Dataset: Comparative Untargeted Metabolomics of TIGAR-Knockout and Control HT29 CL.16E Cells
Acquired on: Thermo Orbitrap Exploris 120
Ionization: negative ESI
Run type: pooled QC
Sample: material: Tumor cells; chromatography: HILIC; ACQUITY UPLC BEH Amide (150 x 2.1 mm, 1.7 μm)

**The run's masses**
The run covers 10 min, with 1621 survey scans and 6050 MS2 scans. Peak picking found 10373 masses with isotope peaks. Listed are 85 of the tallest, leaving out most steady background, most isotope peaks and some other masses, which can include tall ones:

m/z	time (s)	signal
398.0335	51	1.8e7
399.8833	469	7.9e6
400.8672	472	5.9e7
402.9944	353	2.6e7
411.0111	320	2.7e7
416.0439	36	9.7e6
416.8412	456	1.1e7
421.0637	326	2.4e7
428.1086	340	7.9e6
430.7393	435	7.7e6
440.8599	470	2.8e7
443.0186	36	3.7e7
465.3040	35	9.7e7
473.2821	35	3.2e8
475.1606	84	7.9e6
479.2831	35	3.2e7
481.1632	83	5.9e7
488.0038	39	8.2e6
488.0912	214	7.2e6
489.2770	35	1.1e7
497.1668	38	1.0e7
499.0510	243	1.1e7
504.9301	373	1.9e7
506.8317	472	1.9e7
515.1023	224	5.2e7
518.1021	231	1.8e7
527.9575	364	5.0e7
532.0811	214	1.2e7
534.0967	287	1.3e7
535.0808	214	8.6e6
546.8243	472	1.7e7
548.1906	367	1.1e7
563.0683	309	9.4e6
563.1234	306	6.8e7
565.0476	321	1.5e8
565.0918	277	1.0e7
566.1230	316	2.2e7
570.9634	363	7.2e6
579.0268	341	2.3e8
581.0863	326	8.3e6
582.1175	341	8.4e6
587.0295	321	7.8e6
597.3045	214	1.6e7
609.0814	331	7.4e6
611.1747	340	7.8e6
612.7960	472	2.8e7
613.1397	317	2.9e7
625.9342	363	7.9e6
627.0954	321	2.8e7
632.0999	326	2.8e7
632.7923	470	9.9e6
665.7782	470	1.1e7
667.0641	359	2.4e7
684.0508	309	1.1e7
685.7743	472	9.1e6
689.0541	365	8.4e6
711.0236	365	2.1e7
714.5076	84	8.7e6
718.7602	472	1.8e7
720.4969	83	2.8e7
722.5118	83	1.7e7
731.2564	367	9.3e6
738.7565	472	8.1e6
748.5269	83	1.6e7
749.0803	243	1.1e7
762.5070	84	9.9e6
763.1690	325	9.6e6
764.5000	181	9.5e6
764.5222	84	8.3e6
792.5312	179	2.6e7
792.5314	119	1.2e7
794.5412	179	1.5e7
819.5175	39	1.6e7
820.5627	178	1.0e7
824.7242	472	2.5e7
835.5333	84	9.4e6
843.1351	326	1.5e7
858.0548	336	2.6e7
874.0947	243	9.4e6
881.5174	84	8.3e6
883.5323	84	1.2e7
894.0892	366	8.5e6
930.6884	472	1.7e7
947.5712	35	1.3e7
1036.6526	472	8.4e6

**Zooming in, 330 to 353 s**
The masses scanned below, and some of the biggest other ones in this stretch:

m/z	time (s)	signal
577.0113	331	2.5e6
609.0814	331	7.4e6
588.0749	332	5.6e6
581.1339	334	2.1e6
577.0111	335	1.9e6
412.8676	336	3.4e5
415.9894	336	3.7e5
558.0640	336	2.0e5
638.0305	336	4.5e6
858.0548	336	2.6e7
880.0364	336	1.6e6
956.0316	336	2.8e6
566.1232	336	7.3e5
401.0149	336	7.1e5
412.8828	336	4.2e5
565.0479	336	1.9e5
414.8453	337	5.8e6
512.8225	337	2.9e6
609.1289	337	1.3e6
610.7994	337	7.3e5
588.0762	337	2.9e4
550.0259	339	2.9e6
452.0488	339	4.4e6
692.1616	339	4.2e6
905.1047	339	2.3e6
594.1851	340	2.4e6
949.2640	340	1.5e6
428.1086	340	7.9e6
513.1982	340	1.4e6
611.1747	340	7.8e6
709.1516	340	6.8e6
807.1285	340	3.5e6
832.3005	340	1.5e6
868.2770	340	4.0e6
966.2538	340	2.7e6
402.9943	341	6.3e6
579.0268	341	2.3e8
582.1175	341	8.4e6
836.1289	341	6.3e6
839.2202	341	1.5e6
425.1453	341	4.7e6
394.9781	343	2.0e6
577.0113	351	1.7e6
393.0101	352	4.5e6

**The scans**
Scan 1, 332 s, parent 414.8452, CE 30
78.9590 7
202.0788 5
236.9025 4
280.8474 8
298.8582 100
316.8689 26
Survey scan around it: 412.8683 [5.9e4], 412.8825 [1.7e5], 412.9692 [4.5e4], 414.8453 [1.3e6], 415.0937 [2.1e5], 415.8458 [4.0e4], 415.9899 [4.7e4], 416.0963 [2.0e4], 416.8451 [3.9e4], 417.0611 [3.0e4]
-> Likely inorganic or metal-containing ion.

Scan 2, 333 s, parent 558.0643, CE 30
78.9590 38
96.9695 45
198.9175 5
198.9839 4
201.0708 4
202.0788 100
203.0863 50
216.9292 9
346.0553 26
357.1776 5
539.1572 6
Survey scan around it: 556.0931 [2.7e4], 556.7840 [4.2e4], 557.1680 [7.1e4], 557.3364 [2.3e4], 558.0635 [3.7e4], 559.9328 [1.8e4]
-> Likely Adenosine 5'-diphosphoribose, Nc1ncnc2c1ncn2C1OC(COP(=O)(O)OP(=O)(O)OCC2OC(O)C(O)C2O)C(O)C1O or a close isomer (C15H23N5O14P2, [M-H]-). Class: Purine nucleotides.
Candidates for C15H23N5O14P2 [M-H]-, with the chance of each:
Adenosine 5'-diphosphoribose, Nc1ncnc2c1ncn2C1OC(COP(=O)(O)OP(=O)(O)OCC2OC(O)C(O)C2O)C(O)C1O (28%)
none of these (72%)
Assigned peaks:
96.9695: H2O4P-
78.9590: O3P-

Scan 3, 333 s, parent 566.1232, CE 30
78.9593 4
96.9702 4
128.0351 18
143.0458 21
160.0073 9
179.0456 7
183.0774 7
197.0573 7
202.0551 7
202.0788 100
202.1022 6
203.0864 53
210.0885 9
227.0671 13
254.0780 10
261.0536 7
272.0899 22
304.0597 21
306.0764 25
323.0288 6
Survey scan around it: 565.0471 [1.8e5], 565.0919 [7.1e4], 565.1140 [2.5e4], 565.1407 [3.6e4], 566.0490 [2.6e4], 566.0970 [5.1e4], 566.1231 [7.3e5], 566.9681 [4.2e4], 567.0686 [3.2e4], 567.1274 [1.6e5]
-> Tentative formulas, best first: C27H24N3O9S-, score 0.31.

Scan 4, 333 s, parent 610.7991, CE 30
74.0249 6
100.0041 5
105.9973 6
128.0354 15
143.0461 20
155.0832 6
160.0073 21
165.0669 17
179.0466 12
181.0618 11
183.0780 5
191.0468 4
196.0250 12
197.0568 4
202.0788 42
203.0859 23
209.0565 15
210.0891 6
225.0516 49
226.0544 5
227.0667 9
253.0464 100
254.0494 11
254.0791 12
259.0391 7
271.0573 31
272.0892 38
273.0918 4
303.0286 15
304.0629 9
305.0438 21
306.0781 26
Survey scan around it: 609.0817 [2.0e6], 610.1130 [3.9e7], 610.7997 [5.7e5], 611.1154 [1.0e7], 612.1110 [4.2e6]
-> Unknown. The spectrum may be mixed.

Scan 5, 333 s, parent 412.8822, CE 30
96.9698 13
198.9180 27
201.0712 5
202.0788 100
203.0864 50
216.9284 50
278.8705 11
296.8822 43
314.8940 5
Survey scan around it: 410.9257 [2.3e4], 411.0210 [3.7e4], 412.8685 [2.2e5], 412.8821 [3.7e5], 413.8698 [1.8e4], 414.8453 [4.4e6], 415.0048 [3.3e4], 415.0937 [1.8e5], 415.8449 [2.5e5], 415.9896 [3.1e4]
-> Likely inorganic or metal-containing ion.

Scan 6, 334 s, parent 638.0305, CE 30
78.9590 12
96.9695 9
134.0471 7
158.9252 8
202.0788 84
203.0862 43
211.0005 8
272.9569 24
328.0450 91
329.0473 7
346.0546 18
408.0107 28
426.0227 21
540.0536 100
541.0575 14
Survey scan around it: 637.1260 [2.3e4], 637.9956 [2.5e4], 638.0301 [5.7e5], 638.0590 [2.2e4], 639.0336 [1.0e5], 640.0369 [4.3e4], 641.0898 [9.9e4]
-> Ion C15H23N5O17P3-, likely [M-H]- of C15H24N5O17P3; structure open. Class: Purine nucleotides.
Candidates for C15H24N5O17P3 [M-H]-, with the chance of each:
ADP-ribose 1''-phosphate, Nc1ncnc2c1ncn2C1OC(COP(=O)(O)OP(=O)(O)OCC2OC(OP(=O)(O)O)C(O)C2O)C(O)C1O (15%)
ADP-ribose 2'-phosphate, Nc1ncnc2c1ncn2C1OC(COP(=O)(O)OP(=O)(O)OC2OC(CO)C(O)C2O)C(O)C1OP(=O)(O)O (12%)
Nc1ncnc2c1ncn2C1OC(COP(=O)(O)OP(=O)(O)O)C(O)C1OP(=O)(O)OCC1OC(O)C(O)C1O (6%)
Nc1ncnc2c1ncn2C1OC(COP(=O)(O)OP(=O)(O)OP(=O)(O)OCC2OC(O)C(O)C2O)C(O)C1O (6%)
Nc1ncnc2c1ncn2C1OC(COP(=O)(O)OP(=O)(O)OCC2OC(O)C(O)C2O)C(O)C1OP(=O)(O)O (5%)
none of these (56%)
Assigned peaks:
540.0536: C15H20N5O13P2-
272.9569: C5H7O9P2-
134.0471: C5H4N5-
96.9695: H2O4P-
78.9590: O3P-

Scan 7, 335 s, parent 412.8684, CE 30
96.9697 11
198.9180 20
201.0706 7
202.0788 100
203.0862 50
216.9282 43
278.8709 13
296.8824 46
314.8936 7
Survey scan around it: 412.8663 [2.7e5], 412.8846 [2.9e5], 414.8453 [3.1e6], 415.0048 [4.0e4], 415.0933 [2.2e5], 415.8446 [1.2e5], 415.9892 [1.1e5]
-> Likely inorganic or metal-containing ion. The spectrum may be mixed.

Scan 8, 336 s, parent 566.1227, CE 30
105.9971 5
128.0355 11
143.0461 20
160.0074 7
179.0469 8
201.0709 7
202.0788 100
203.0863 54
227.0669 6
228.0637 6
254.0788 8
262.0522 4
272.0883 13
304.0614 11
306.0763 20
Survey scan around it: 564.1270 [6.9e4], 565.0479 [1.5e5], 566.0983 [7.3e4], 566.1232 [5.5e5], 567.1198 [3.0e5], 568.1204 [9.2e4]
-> Tentative formulas, best first: C27H24N3O9S-, score 0.11.

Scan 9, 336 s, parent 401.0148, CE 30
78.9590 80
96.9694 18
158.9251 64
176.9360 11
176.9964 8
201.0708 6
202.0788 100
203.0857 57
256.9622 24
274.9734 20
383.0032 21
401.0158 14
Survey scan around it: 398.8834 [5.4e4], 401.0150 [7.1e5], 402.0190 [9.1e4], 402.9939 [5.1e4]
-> The ion is C10H15N2O11P2-. Some main peaks are unassigned, so the spectrum may be mixed.

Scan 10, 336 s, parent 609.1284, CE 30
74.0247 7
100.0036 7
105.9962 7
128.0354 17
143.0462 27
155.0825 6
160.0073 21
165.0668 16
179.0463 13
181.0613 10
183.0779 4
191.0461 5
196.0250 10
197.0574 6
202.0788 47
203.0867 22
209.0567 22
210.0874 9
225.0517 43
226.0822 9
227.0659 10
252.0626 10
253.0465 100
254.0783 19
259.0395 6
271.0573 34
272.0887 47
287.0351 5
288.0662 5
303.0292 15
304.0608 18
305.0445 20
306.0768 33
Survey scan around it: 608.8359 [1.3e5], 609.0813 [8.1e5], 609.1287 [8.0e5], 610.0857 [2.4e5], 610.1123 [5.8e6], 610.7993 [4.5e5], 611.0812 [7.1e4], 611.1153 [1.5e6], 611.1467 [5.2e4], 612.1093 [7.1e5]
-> No annotation. The spectrum may be mixed.

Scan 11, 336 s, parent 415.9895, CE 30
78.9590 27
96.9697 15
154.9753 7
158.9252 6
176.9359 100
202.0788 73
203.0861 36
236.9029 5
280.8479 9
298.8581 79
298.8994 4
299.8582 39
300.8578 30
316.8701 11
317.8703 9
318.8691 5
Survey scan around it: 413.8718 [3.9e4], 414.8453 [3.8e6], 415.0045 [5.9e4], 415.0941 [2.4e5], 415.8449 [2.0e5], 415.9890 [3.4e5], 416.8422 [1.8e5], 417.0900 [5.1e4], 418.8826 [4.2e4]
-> Likely inorganic or metal-containing ion.

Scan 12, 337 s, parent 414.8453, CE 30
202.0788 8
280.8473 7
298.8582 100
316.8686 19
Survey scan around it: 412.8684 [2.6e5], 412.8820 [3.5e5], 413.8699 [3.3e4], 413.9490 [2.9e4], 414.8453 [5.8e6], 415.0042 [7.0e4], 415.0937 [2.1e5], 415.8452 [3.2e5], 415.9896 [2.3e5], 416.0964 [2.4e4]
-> Likely inorganic or metal-containing ion.

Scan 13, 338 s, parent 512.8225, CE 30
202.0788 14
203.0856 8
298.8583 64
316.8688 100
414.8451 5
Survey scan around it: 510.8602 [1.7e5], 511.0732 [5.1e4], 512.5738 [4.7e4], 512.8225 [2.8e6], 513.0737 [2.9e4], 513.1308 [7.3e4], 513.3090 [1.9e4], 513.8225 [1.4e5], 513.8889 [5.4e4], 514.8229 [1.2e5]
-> Likely inorganic or metal-containing ion.

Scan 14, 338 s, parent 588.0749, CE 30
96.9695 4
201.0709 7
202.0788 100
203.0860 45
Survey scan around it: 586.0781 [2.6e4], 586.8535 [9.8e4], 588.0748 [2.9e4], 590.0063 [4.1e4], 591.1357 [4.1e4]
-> Tentatively GDP-L-fucose, CC1OC(OP(=O)(O)OP(=O)(O)OCC2OC(n3cnc4c(=O)[nH]c(N)nc43)C(O)C2O)C(O)C(O)C1O or a related isomer (C16H25N5O15P2, [M-H]-). Class: Purine nucleotides.
Assigned peaks:
96.9695: H2O4P-

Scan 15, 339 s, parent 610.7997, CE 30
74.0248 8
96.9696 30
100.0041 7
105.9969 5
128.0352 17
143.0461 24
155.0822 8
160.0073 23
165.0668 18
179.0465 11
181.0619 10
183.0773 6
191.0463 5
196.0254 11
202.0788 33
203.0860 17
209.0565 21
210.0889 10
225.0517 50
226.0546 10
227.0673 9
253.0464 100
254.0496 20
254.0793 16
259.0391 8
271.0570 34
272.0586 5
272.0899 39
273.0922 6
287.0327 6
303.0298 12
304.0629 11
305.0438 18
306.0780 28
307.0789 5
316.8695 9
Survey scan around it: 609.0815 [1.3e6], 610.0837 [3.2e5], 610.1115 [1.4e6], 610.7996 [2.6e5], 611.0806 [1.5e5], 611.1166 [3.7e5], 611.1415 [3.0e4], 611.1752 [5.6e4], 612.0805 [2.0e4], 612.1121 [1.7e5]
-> Unassigned. The spectrum may be mixed.

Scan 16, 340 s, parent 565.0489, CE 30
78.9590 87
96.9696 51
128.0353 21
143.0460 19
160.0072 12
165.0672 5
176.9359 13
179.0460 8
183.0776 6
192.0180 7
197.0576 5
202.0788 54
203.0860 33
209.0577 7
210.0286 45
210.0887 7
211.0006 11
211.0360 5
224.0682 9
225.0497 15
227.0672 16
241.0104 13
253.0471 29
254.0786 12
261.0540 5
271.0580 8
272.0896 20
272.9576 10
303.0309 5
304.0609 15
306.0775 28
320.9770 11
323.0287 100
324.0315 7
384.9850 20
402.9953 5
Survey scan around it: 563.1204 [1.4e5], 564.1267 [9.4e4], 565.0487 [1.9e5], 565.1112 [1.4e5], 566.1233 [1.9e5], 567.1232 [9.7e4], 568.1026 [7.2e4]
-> Tentatively Uridine diphosphate glucose, O=c1nc(O)ccn1C1OC(COP(=O)(O)OP(=O)(O)OC2OC(CO)C(O)C(O)C2O)C(O)C1O or a related isomer (C15H24N2O17P2, [M-H]-).
Assigned peaks:
402.9953: C9H13N2O12P2-
384.9850: C9H11N2O11P2-
323.0287: C9H12N2O9P-
306.0775: C14H15N2O4P-•
304.0609: C14H13N2O4P-•
272.0896: C8H19NO7P-
261.0540: C10H14O6P-
254.0786: C12H14O6-•
253.0471: C10H9N2O6-
241.0104: C8H5N2O7-
227.0672: C9H11N2O5-
211.0360: C8H7N2O5-
211.0006: C5H8O7P-
210.0286: C8H6N2O5-•
183.0776: C8H11N2O3-
179.0460: C8H7N2O3-
165.0672: C8H9N2O2-
143.0460: C5H7N2O3-
128.0353: C5H6NO3-
96.9696: H2O4P-
78.9590: O3P-

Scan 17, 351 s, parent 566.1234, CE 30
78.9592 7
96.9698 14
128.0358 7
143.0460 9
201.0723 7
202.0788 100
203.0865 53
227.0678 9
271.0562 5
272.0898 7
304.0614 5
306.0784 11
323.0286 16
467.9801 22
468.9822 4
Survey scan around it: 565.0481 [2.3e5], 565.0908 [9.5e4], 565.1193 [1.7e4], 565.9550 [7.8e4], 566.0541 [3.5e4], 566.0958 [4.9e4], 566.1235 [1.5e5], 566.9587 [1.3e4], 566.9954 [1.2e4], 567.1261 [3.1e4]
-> Tentative formulas, best first: C16H29N3O17P-, score 0.23. The spectrum may be mixed.

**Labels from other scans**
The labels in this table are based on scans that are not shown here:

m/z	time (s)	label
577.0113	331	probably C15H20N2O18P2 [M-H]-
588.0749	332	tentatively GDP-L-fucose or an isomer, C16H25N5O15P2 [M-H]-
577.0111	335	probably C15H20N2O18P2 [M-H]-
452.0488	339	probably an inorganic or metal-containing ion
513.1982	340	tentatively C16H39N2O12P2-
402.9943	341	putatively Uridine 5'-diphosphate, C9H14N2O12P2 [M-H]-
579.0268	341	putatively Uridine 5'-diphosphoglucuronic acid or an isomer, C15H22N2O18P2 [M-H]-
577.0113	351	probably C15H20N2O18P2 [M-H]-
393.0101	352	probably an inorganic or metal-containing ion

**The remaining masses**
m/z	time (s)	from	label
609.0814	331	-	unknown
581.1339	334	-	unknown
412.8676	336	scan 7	probably an inorganic or metal-containing ion
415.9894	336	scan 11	probably an inorganic or metal-containing ion
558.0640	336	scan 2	likely Adenosine 5'-diphosphoribose or an isomer, C15H23N5O14P2 [M-H]-
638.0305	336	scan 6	probably C15H24N5O17P3 [M-H]-
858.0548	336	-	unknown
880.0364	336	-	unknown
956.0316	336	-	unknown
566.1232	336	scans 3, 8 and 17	unknown
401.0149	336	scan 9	probably C10H15N2O11P2- (the spectrum may be mixed)
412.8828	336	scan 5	probably an inorganic or metal-containing ion
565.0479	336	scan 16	tentatively Uridine diphosphate glucose or an isomer, C15H24N2O17P2 [M-H]-
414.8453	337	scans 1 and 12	probably an inorganic or metal-containing ion
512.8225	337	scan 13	probably an inorganic or metal-containing ion
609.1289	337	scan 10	unknown
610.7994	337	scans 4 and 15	unknown
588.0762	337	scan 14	tentatively GDP-L-fucose or an isomer, C16H25N5O15P2 [M-H]-
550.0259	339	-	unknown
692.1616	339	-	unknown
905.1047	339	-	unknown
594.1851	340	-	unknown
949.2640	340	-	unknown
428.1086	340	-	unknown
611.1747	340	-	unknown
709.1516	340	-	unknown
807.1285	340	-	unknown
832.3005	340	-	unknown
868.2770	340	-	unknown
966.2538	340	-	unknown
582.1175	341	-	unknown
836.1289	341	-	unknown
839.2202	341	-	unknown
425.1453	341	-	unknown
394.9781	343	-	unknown